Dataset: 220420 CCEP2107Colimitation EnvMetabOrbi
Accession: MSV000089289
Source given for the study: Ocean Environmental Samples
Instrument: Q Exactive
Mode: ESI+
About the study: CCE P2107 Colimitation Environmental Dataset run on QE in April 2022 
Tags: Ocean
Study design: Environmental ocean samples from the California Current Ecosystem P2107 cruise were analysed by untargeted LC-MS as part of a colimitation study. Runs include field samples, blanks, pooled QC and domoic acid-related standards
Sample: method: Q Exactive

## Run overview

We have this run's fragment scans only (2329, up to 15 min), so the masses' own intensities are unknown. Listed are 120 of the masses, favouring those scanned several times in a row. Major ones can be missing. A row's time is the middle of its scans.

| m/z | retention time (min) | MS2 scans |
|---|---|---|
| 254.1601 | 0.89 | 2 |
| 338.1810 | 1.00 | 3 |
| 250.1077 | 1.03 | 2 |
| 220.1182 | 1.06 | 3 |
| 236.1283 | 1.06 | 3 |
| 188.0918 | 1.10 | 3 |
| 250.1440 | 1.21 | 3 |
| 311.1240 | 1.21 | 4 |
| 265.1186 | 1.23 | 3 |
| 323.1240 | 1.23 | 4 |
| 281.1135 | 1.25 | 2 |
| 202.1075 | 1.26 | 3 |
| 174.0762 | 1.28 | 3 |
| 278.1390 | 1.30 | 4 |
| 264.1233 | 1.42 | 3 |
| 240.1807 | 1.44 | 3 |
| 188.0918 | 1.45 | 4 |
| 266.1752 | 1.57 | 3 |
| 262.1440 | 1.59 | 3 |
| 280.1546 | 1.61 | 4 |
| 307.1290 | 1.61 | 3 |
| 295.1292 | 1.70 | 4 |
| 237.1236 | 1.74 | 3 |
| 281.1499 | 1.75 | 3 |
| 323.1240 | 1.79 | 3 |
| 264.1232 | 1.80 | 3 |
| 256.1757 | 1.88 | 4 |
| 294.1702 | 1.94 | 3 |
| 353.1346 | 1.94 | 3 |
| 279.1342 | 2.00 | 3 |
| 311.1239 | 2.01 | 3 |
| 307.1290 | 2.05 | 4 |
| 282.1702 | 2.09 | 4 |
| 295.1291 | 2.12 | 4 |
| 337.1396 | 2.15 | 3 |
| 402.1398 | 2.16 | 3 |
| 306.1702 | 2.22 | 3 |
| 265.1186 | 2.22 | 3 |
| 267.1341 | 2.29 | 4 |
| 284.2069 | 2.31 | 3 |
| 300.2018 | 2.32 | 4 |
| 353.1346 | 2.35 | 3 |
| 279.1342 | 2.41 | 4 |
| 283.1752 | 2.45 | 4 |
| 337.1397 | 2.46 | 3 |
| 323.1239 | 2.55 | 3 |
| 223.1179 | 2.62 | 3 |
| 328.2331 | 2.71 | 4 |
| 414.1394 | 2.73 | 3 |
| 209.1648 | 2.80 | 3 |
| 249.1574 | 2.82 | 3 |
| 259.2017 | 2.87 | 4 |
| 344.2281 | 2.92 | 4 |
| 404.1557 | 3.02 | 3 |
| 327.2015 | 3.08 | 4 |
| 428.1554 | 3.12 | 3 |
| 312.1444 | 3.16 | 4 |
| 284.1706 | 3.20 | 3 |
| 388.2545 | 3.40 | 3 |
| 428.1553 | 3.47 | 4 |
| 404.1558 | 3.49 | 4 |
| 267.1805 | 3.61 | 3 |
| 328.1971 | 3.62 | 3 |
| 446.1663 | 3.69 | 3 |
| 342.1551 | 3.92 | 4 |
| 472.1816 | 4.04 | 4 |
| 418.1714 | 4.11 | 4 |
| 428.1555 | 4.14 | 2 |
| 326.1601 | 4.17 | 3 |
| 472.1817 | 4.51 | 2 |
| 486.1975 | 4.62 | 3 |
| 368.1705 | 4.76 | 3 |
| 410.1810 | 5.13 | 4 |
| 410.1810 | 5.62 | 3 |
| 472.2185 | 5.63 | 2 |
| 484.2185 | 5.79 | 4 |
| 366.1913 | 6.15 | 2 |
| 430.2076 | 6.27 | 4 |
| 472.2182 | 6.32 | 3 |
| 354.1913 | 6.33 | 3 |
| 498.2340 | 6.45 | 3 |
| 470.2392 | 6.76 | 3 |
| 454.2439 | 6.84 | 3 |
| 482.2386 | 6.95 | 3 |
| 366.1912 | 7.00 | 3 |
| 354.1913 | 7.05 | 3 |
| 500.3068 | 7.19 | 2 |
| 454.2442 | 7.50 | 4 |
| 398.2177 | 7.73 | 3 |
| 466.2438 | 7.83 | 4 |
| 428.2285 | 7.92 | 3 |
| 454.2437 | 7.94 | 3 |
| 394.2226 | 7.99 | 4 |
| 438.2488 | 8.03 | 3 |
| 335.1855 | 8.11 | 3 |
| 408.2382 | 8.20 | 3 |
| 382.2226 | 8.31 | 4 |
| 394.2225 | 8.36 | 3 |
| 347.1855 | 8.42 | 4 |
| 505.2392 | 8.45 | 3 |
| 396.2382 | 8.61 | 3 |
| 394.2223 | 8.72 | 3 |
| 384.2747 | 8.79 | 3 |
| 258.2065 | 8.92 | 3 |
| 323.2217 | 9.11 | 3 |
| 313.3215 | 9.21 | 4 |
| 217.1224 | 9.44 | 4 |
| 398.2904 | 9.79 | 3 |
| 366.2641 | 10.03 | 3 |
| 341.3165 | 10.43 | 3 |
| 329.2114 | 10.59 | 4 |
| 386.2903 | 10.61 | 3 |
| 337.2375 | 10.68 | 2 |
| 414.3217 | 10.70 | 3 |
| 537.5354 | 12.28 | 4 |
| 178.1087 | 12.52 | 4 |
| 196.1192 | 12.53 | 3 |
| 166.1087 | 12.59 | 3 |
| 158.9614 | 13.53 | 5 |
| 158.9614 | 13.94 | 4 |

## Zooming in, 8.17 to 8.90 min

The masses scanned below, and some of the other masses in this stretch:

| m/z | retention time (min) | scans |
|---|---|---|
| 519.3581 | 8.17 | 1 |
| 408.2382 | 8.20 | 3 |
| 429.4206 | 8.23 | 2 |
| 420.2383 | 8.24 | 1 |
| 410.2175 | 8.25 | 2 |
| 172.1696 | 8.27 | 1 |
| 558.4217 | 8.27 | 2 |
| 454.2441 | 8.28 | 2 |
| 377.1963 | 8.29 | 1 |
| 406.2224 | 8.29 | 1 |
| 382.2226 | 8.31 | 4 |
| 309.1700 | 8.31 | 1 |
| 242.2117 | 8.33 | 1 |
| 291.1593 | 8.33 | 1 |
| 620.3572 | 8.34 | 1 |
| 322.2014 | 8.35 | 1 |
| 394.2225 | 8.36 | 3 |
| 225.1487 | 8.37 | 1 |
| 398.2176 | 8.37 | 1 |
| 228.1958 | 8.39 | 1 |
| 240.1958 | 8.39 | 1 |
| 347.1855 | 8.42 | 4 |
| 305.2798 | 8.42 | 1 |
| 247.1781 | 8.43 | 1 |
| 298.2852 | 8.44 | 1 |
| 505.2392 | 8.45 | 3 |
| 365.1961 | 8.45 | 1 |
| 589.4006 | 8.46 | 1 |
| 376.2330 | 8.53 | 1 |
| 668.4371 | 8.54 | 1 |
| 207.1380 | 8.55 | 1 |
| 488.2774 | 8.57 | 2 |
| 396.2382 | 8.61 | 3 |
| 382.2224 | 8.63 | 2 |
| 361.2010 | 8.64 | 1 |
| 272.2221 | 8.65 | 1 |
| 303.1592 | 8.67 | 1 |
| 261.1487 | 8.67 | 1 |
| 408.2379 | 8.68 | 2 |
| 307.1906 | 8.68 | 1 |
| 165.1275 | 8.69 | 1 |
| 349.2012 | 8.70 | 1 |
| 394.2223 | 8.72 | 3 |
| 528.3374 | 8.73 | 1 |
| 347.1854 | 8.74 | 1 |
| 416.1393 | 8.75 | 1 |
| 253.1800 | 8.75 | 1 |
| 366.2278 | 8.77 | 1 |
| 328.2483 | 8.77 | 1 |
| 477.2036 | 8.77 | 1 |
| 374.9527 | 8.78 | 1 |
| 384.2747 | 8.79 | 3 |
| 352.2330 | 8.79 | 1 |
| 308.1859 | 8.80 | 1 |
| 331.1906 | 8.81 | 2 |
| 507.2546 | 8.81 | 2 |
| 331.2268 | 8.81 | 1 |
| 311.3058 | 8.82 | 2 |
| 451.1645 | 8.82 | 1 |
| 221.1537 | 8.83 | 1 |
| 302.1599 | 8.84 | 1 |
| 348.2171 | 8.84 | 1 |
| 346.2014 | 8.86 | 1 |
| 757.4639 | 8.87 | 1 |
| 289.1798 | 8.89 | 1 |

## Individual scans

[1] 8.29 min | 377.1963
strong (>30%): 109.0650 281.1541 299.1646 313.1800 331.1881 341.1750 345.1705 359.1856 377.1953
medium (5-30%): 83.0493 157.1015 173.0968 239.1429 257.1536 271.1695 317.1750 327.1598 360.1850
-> Ion formula C21H29O6+; adduct and structure open. Estimated probability 1.00.
Peaks: 83.0493: C5H7O+; 109.0650: C7H9O+; 157.1015: C12H13+; 173.0968: C12H13O+; 239.1429: C17H19O+; 257.1536: C17H21O2+; 271.1695: C18H23O2+; 281.1541: C19H21O2+; 299.1646: C19H23O3+; 313.1800: C20H25O3+; 317.1750: C19H25O4+; 327.1598: C20H23O4+; 341.1750: C21H25O4+; 345.1705: C20H25O5+; 359.1856: C21H27O5+; 377.1953: precursor

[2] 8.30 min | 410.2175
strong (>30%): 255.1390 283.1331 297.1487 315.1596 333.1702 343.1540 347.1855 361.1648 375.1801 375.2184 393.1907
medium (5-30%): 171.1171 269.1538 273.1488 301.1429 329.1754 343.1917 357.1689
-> Likely formula C21H28O7 ([M+NH4]+, ion C21H32NO7+). Estimated probability 0.96.
Peaks: 171.1171: C13H15+; 269.1538: C18H21O2+; 273.1488: C17H21O3+; 283.1331: C18H19O3+; 297.1487: C19H21O3+; 301.1429: C18H21O4+; 315.1596: C19H23O4+; 329.1754: C20H25O4+; 333.1702: C19H25O5+; 343.1540: C20H23O5+; 347.1855: C20H27O5+; 361.1648: C20H25O6+; 375.1801: C21H27O6+; 393.1907: C21H29O7+

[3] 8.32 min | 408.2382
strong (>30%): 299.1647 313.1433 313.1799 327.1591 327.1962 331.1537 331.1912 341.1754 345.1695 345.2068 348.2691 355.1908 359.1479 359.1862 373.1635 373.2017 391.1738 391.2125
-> Likely formula C22H30O6 ([M+NH4]+, ion C22H34NO6+). Estimated probability 0.95.
Ranked candidates for C22H30O6 [M+NH4]+: Neoquassin, COC1=CC(C)C2CC3OC(O)CC4C(C)=C(OC)C(=O)C(C2(C)C1=O)C34C 11%; something else 89%
Peaks: 299.1647: C19H23O3+; 313.1433: C19H21O4+; 313.1799: C20H25O3+; 327.1591: C20H23O4+; 327.1962: C21H27O3+; 331.1537: C19H23O5+; 331.1912: C20H27O4+; 341.1754: C21H25O4+; 345.1695: C20H25O5+; 345.2068: C21H29O4+; 355.1908: C22H27O4+; 359.1862: C21H27O5+; 373.2017: C22H29O5+; 391.2125: C22H31O6+

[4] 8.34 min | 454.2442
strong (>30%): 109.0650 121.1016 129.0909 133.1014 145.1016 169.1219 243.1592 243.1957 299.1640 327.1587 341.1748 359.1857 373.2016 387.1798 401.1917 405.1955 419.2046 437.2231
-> Likely formula C23H32O8 ([M+NH4]+, ion C23H36NO8+). Estimated probability 0.91.
Peaks: 109.0650: C7H9O+; 121.1016: C9H13+; 129.0909: C7H13O2+; 133.1014: C10H13+; 145.1016: C11H13+; 169.1219: C10H17O2+; 243.1592: C13H23O4+; 243.1957: C14H27O3+; 327.1587: C20H23O4+; 341.1748: C21H25O4+; 359.1857: C21H27O5+; 373.2016: C22H29O5+; 387.1798: C22H27O6+

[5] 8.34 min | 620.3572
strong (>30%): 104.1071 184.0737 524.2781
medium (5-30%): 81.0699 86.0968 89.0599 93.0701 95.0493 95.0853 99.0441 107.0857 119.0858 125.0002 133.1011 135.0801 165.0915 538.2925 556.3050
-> By mass alone: 165.0915 C10H13O2+, 133.1011 C10H13+, 119.0858 C9H11+, 107.0857 C8H11+, 104.1071 C5H14NO+, 99.0441 C5H7O2+, 95.0853 C7H11+, 95.0493 C6H7O+, 93.0701 C7H9+, 89.0599 C4H9O2+, 86.0968 C5H12N+, 81.0699 C6H9+. Commonly read as 104.1071 (choline), though other structures fit. No confident formula. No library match.

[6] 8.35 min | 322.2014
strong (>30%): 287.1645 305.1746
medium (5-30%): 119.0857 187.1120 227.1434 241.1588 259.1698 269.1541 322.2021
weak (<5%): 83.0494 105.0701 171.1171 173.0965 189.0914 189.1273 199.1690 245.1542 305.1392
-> Likely formula C18H24O4 ([M+NH4]+, ion C18H28NO4+). Estimated probability 0.98.
Ranked candidates for C18H24O4 [M+NH4]+: CC1=CC(=O)C(C)(CCC(=O)O)C2C3CC4CC12CC4(C)O3 14%; CC(C=CC1(O)C(C)=C(C2CC2)C(=O)CC1(C)C)=CC(=O)O 13%; C=CCC1=C(C)C(O)(C=CC(C)=CC(=O)O)C(C)(C)CC1=O 6%; CC12CCC34CC3(CC(=O)O)C(=O)CCC4C1(C)CCC2=O 6%; something else 61%
Peaks: 83.0494: C5H7O+; 119.0857: C9H11+; 187.1120: C13H15O+; 227.1434: C16H19O+; 241.1588: C17H21O+; 259.1698: C17H23O2+; 269.1541: C18H21O2+; 287.1645: C18H23O3+; 305.1746: C18H25O4+; 322.2021: precursor

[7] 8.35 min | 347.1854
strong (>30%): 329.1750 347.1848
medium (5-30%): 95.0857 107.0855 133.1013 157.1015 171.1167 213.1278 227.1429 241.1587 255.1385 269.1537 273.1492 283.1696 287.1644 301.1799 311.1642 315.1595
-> Ion formula C20H27O5+; adduct and structure open. Estimated probability 1.00.
Peaks: 95.0857: C7H11+; 107.0855: C8H11+; 133.1013: C10H13+; 157.1015: C12H13+; 171.1167: C13H15+; 213.1278: C15H17O+; 227.1429: C16H19O+; 241.1587: C17H21O+; 255.1385: C17H19O2+; 269.1537: C18H21O2+; 273.1492: C17H21O3+; 283.1696: C19H23O2+; 287.1644: C18H23O3+; 301.1799: C19H25O3+; 311.1642: C20H23O3+; 315.1595: C19H23O4+; 329.1750: C20H25O4+; 347.1848: precursor

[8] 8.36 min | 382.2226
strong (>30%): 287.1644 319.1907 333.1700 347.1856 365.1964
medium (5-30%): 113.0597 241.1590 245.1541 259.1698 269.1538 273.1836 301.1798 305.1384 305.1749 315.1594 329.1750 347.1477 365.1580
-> Likely formula C20H28O6 ([M+NH4]+, ion C20H32NO6+). Estimated probability 0.99.
Peaks: 113.0597: C6H9O2+; 241.1590: C17H21O+; 245.1541: C16H21O2+; 259.1698: C17H23O2+; 269.1538: C18H21O2+; 287.1644: C18H23O3+; 301.1798: C19H25O3+; 305.1384: C17H21O5+; 305.1749: C18H25O4+; 315.1594: C19H23O4+; 319.1907: C19H27O4+; 329.1750: C20H25O4+; 333.1700: C19H25O5+; 347.1856: C20H27O5+; 365.1964: C20H29O6+

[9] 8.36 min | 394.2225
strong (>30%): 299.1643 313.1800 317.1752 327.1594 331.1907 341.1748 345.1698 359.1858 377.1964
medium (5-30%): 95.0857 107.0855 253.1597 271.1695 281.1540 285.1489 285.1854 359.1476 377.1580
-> Likely formula C21H28O6 ([M+NH4]+, ion C21H32NO6+). Estimated probability 0.99.
Peaks: 95.0857: C7H11+; 107.0855: C8H11+; 253.1597: C18H21O+; 271.1695: C18H23O2+; 281.1540: C19H21O2+; 285.1489: C18H21O3+; 285.1854: C19H25O2+; 299.1643: C19H23O3+; 313.1800: C20H25O3+; 317.1752: C19H25O4+; 327.1594: C20H23O4+; 331.1907: C20H27O4+; 341.1748: C21H25O4+; 345.1698: C20H25O5+; 359.1858: C21H27O5+; 377.1964: C21H29O6+

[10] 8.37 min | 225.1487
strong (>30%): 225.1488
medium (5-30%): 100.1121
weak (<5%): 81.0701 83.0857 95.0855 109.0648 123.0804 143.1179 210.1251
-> Ion formula C13H21O3+; adduct and structure open. A better scan would help confirm this.

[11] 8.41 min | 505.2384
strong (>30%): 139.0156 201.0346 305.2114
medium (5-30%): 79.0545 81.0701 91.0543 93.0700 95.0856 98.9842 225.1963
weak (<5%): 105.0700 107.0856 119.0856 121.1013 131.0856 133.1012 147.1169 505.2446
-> By mass alone: 95.0856 C7H11+, 93.0700 C7H9+, 91.0543 C7H7+, 81.0701 C6H9+, 79.0545 C6H7+. No confident formula. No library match.

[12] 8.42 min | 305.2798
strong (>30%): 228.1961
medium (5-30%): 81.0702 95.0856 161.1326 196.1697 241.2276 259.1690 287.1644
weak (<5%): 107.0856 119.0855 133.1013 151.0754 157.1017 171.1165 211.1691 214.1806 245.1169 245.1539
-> By mass alone: 95.0856 C7H11+, 81.0702 C6H9+. Candidate ion formulas, none certain: C16H37N2O3+, score 0.12. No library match.

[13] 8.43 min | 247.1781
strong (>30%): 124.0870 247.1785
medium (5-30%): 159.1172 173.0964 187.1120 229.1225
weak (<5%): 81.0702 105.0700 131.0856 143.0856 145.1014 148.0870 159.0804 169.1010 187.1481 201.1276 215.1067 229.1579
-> Best ion formula, uncertain: C13H24N2NaO+. This ion alone may not settle the call.

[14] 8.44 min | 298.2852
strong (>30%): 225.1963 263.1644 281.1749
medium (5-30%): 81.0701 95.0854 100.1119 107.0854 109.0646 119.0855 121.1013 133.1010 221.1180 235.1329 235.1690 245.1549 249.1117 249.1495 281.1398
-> By mass alone: 100.1119 C6H14N+, 95.0854 C7H11+, 81.0701 C6H9+. No confident formula. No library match.

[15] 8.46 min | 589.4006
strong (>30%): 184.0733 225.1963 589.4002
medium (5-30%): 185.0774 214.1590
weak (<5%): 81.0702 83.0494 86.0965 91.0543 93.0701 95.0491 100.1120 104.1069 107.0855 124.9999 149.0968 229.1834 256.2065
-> By mass alone: 107.0855 C8H11+, 104.1069 C5H14NO+, 100.1120 C6H14N+, 95.0491 C6H7O+, 93.0701 C7H9+, 91.0543 C7H7+, 86.0965 C5H12N+, 83.0494 C5H7O+, 81.0702 C6H9+. Candidate ion formulas, none certain: C27H62N2O7PS+, score 0.09. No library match.

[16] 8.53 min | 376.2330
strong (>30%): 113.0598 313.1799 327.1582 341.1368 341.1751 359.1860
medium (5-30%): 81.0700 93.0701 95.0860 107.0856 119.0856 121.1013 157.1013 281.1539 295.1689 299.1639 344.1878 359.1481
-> Best ion formula, uncertain: C18H34NO7+. This spectrum alone may not be enough to confirm it. Estimated probability 0.52.
Peaks: 81.0700: C6H9+; 93.0701: C7H9+; 95.0860: C7H11+; 107.0856: C8H11+; 113.0598: C6H9O2+; 119.0856: C9H11+; 121.1013: C9H13+; 157.1013: C12H13+

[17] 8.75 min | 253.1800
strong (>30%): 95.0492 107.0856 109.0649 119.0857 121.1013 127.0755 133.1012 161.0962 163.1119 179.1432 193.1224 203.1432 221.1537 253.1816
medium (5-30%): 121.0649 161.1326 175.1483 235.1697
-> Ion formula C15H25O3+; adduct and structure open. Estimated probability 1.00.
Peaks: 95.0492: C6H7O+; 107.0856: C8H11+; 109.0649: C7H9O+; 119.0857: C9H11+; 121.0649: C8H9O+; 121.1013: C9H13+; 127.0755: C7H11O2+; 133.1012: C10H13+; 161.1326: C12H17+; 163.1119: C11H15O+; 175.1483: C13H19+; 179.1432: C12H19O+; 193.1224: C12H17O2+; 203.1432: C14H19O+; 221.1537: C14H21O2+; 235.1697: C15H23O2+; 253.1816: precursor

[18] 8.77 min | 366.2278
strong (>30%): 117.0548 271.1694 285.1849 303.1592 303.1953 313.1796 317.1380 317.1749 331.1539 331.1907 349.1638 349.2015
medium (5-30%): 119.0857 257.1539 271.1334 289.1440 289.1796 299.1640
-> Likely formula C20H28O5 ([M+NH4]+, ion C20H32NO5+). Estimated probability 0.96.
Peaks: 117.0548: C5H9O3+; 119.0857: C9H11+; 257.1539: C17H21O2+; 271.1334: C17H19O3+; 271.1694: C18H23O2+; 285.1849: C19H25O2+; 289.1440: C17H21O4+; 289.1796: C18H25O3+; 299.1640: C19H23O3+; 303.1592: C18H23O4+; 303.1953: C19H27O3+; 313.1796: C20H25O3+; 317.1749: C19H25O4+; 331.1907: C20H27O4+; 349.2015: C20H29O5+

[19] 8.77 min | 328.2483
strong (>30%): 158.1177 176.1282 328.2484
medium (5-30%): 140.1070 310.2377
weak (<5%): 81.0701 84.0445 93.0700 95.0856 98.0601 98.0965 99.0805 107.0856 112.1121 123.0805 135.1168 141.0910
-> Level 2: C18H33NO4 | [M+H]+ | C(C(C)C)C1NC(=O)CCCCCCCC(C)OC(=O)CC1O.
Peaks: 107.0856: C8H11+; 112.1121: C7H14N+; 123.0805: C8H11O+; 135.1168: C10H15+; 140.1070: C8H14NO+; 158.1177: C8H16NO2+; 176.1282: C8H18NO3+; 310.2377: C18H32NO3+; 328.2484: precursor

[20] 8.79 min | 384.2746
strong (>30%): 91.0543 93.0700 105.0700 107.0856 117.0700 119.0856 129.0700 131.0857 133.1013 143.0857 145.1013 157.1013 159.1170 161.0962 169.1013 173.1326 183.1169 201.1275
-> Ion formula C21H38NO5+; adduct and structure open. Estimated probability 0.99.
Peaks: 91.0543: C7H7+; 93.0700: C7H9+; 105.0700: C8H9+; 107.0856: C8H11+; 117.0700: C9H9+; 119.0856: C9H11+; 129.0700: C10H9+; 131.0857: C10H11+; 133.1013: C10H13+; 143.0857: C11H11+; 145.1013: C11H13+; 157.1013: C12H13+; 159.1170: C12H15+; 161.0962: C11H13O+; 169.1013: C13H13+; 173.1326: C13H17+; 183.1169: C14H15+; 201.1275: C14H17O+

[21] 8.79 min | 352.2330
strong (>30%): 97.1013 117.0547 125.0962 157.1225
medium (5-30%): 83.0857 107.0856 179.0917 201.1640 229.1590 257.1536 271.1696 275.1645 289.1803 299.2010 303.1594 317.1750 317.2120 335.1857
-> Likely formula C16H30O7 ([M+NH4]+, ion C16H34NO7+). Estimated probability 0.99.
Peaks: 83.0857: C6H11+; 97.1013: C7H13+; 107.0856: C8H11+; 117.0547: C5H9O3+; 125.0962: C8H13O+; 157.1225: C9H17O2+; 179.0917: C7H15O5+; 201.1640: C15H21+

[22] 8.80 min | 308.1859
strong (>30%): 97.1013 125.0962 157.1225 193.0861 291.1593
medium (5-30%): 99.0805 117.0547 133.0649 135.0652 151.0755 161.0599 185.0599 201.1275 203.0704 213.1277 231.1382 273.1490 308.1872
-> Likely formula C17H22O4 ([M+NH4]+, ion C17H26NO4+). Estimated probability 0.90.
Peaks: 97.1013: C7H13+; 99.0805: C6H11O+; 117.0547: C5H9O3+; 125.0962: C8H13O+; 133.0649: C9H9O+; 135.0652: C5H11O4+; 151.0755: C9H11O2+; 157.1225: C9H17O2+; 161.0599: C10H9O2+; 193.0861: C11H13O3+; 201.1275: C14H17O+; 213.1277: C15H17O+; 231.1382: C15H19O2+; 273.1490: C17H21O3+; 291.1593: C17H23O4+; 308.1872: precursor

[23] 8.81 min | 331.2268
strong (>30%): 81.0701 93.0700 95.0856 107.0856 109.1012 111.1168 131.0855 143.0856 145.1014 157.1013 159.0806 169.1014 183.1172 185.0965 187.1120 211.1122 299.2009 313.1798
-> Ion formula C21H31O3+; adduct and structure open. Estimated probability 1.00.
Peaks: 81.0701: C6H9+; 93.0700: C7H9+; 95.0856: C7H11+; 107.0856: C8H11+; 109.1012: C8H13+; 111.1168: C8H15+; 131.0855: C10H11+; 143.0856: C11H11+; 145.1014: C11H13+; 157.1013: C12H13+; 159.0806: C11H11O+; 169.1014: C13H13+; 183.1172: C14H15+; 185.0965: C13H13O+; 187.1120: C13H15O+; 299.2009: C20H27O2+

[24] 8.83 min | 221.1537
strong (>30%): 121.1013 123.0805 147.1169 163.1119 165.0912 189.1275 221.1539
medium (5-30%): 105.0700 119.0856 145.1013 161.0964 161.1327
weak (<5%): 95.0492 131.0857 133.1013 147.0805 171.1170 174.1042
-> Ion formula C14H21O2+; adduct and structure open. Estimated probability 1.00.
Peaks: 105.0700: C8H9+; 119.0856: C9H11+; 121.1013: C9H13+; 123.0805: C8H11O+; 131.0857: C10H11+; 145.1013: C11H13+; 147.1169: C11H15+; 161.0964: C11H13O+; 161.1327: C12H17+; 163.1119: C11H15O+; 165.0912: C10H13O2+; 171.1170: C13H15+; 189.1275: C13H17O+; 221.1539: precursor

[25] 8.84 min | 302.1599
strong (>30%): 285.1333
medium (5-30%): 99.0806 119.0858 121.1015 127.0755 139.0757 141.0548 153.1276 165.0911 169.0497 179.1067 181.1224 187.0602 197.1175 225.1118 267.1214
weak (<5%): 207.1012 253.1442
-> Likely formula C14H20O6 ([M+NH4]+, ion C14H24NO6+). Estimated probability 0.98.
Peaks: 99.0806: C6H11O+; 119.0858: C9H11+; 121.1015: C9H13+; 127.0755: C7H11O2+; 139.0757: C8H11O2+; 141.0548: C7H9O3+; 153.1276: C10H17O+; 165.0911: C10H13O2+; 169.0497: C8H9O4+; 179.1067: C11H15O2+; 181.1224: C11H17O2+; 187.0602: C8H11O5+; 197.1175: C11H17O3+; 207.1012: C12H15O3+; 225.1118: C12H17O4+; 285.1333: C14H21O6+

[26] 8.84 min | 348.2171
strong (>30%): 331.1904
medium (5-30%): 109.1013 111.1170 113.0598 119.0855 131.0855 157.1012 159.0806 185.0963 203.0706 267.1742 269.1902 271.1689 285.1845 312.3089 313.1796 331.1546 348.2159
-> Likely formula C20H26O4 ([M+NH4]+, ion C20H30NO4+). Estimated probability 0.97.
Peaks: 109.1013: C8H13+; 111.1170: C8H15+; 113.0598: C6H9O2+; 119.0855: C9H11+; 131.0855: C10H11+; 157.1012: C12H13+; 159.0806: C11H11O+; 185.0963: C13H13O+; 203.0706: C12H11O3+; 267.1742: C19H23O+; 269.1902: C19H25O+; 271.1689: C18H23O2+; 285.1845: C19H25O2+; 313.1796: C20H25O3+; 331.1904: C20H27O4+; 348.2159: precursor

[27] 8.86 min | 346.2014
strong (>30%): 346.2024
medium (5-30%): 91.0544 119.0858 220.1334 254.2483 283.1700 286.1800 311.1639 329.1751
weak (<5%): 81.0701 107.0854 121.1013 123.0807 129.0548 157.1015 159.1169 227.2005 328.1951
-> Ion formula C20H28NO4+; adduct and structure open. Estimated probability 1.00.
Peaks: 81.0701: C6H9+; 91.0544: C7H7+; 107.0854: C8H11+; 119.0858: C9H11+; 121.1013: C9H13+; 123.0807: C8H11O+; 129.0548: C6H9O3+; 157.1015: C12H13+; 159.1169: C12H15+; 220.1334: C13H18NO2+; 283.1700: C19H23O2+; 286.1800: C18H24NO2+; 311.1639: C20H23O3+; 329.1751: C20H25O4+; 346.2024: precursor

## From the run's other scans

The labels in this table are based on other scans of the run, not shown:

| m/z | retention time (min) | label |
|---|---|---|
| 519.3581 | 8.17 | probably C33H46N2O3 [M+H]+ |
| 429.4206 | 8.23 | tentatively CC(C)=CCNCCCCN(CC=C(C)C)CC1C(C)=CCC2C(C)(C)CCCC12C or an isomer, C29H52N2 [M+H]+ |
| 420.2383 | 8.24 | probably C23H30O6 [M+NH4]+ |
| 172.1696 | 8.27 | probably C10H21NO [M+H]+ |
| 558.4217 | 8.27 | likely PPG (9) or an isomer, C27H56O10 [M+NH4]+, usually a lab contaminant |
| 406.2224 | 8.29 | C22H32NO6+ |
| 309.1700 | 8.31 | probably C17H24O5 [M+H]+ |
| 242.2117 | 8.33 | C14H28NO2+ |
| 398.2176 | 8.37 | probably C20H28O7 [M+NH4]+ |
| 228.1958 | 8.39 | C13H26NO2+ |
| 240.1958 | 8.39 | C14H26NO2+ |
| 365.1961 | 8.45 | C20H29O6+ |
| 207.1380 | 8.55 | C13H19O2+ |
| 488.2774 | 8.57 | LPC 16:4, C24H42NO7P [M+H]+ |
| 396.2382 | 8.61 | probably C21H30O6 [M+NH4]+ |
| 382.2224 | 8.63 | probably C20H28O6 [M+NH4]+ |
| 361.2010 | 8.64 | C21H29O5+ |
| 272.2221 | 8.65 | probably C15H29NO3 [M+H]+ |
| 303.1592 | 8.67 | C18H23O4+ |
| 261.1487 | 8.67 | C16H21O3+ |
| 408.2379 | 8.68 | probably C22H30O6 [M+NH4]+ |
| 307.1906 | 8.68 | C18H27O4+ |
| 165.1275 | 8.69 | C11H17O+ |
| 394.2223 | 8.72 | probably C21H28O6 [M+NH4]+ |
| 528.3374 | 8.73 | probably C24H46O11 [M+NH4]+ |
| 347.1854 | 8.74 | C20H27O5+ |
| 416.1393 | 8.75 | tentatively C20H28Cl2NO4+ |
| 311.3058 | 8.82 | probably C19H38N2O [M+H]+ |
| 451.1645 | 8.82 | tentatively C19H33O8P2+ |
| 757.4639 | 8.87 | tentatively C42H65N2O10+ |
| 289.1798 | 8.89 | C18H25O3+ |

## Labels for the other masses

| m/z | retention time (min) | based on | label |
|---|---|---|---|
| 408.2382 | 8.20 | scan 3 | probably C22H30O6 [M+NH4]+ |
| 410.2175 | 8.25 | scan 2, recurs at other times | probably C21H28O7 [M+NH4]+ (perhaps background, or a peak's tail) |
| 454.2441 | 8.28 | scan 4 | probably C23H32O8 [M+NH4]+ |
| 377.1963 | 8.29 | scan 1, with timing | probably [M+H]+ of the molecule that gives 394.2225 (C21H28O6) |
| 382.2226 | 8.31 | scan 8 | probably C20H28O6 [M+NH4]+ |
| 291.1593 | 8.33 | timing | probably [M+H-H2O]+ of the molecule that gives 309.1700 (C17H24O5) |
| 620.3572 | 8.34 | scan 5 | unassigned |
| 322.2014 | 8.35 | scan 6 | probably C18H24O4 [M+NH4]+ |
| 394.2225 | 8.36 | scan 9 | probably C21H28O6 [M+NH4]+ |
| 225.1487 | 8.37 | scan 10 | probably C13H21O3+ |
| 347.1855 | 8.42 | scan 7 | C20H27O5+ |
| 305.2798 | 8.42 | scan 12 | unassigned |
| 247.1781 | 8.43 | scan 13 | tentatively C13H24N2NaO+ |
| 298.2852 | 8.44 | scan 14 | unassigned |
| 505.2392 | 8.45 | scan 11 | unassigned |
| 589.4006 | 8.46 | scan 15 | unassigned |
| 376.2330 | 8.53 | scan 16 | tentatively C18H34NO7+ |
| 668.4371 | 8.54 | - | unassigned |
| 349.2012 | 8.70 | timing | probably [M+H]+ of the molecule that gives 366.2278 (C20H28O5) |
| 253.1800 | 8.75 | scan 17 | C15H25O3+ |
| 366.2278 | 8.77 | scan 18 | probably C20H28O5 [M+NH4]+ |
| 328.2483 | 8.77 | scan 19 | putatively CC(C)CC1NC(=O)CCCCCCCC(C)OC(=O)CC1O, C18H33NO4 [M+H]+ |
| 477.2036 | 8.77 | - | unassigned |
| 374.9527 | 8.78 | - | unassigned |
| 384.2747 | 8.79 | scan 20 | C21H38NO5+ |
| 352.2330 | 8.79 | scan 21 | probably C16H30O7 [M+NH4]+ |
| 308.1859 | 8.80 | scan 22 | probably C17H22O4 [M+NH4]+ |
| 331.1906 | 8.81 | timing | probably [M+H-H2O]+ of the molecule that gives 366.2278 (C20H28O5) |
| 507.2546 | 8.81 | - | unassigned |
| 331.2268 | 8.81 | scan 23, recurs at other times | C21H31O3+ (perhaps background, or a peak's tail) |
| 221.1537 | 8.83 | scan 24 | C14H21O2+ |
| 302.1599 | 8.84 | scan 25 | probably C14H20O6 [M+NH4]+ |
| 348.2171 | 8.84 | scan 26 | probably C20H26O4 [M+NH4]+ |
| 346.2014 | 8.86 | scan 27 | C20H28NO4+ |

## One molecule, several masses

- At 8.31 min, 2 masses probably come from one molecule, C17H24O5: 309.1700 [M+H]+ and 291.1593 [M+H-H2O]+.
- At 8.36 min, 2 masses probably come from one molecule, C21H28O6: 394.2225 [M+NH4]+ and 377.1963 [M+H]+.
- At 8.77 min, 3 masses probably come from one molecule, C20H28O5: 366.2278 [M+NH4]+, 349.2012 [M+H]+ and 331.1906 [M+H-H2O]+.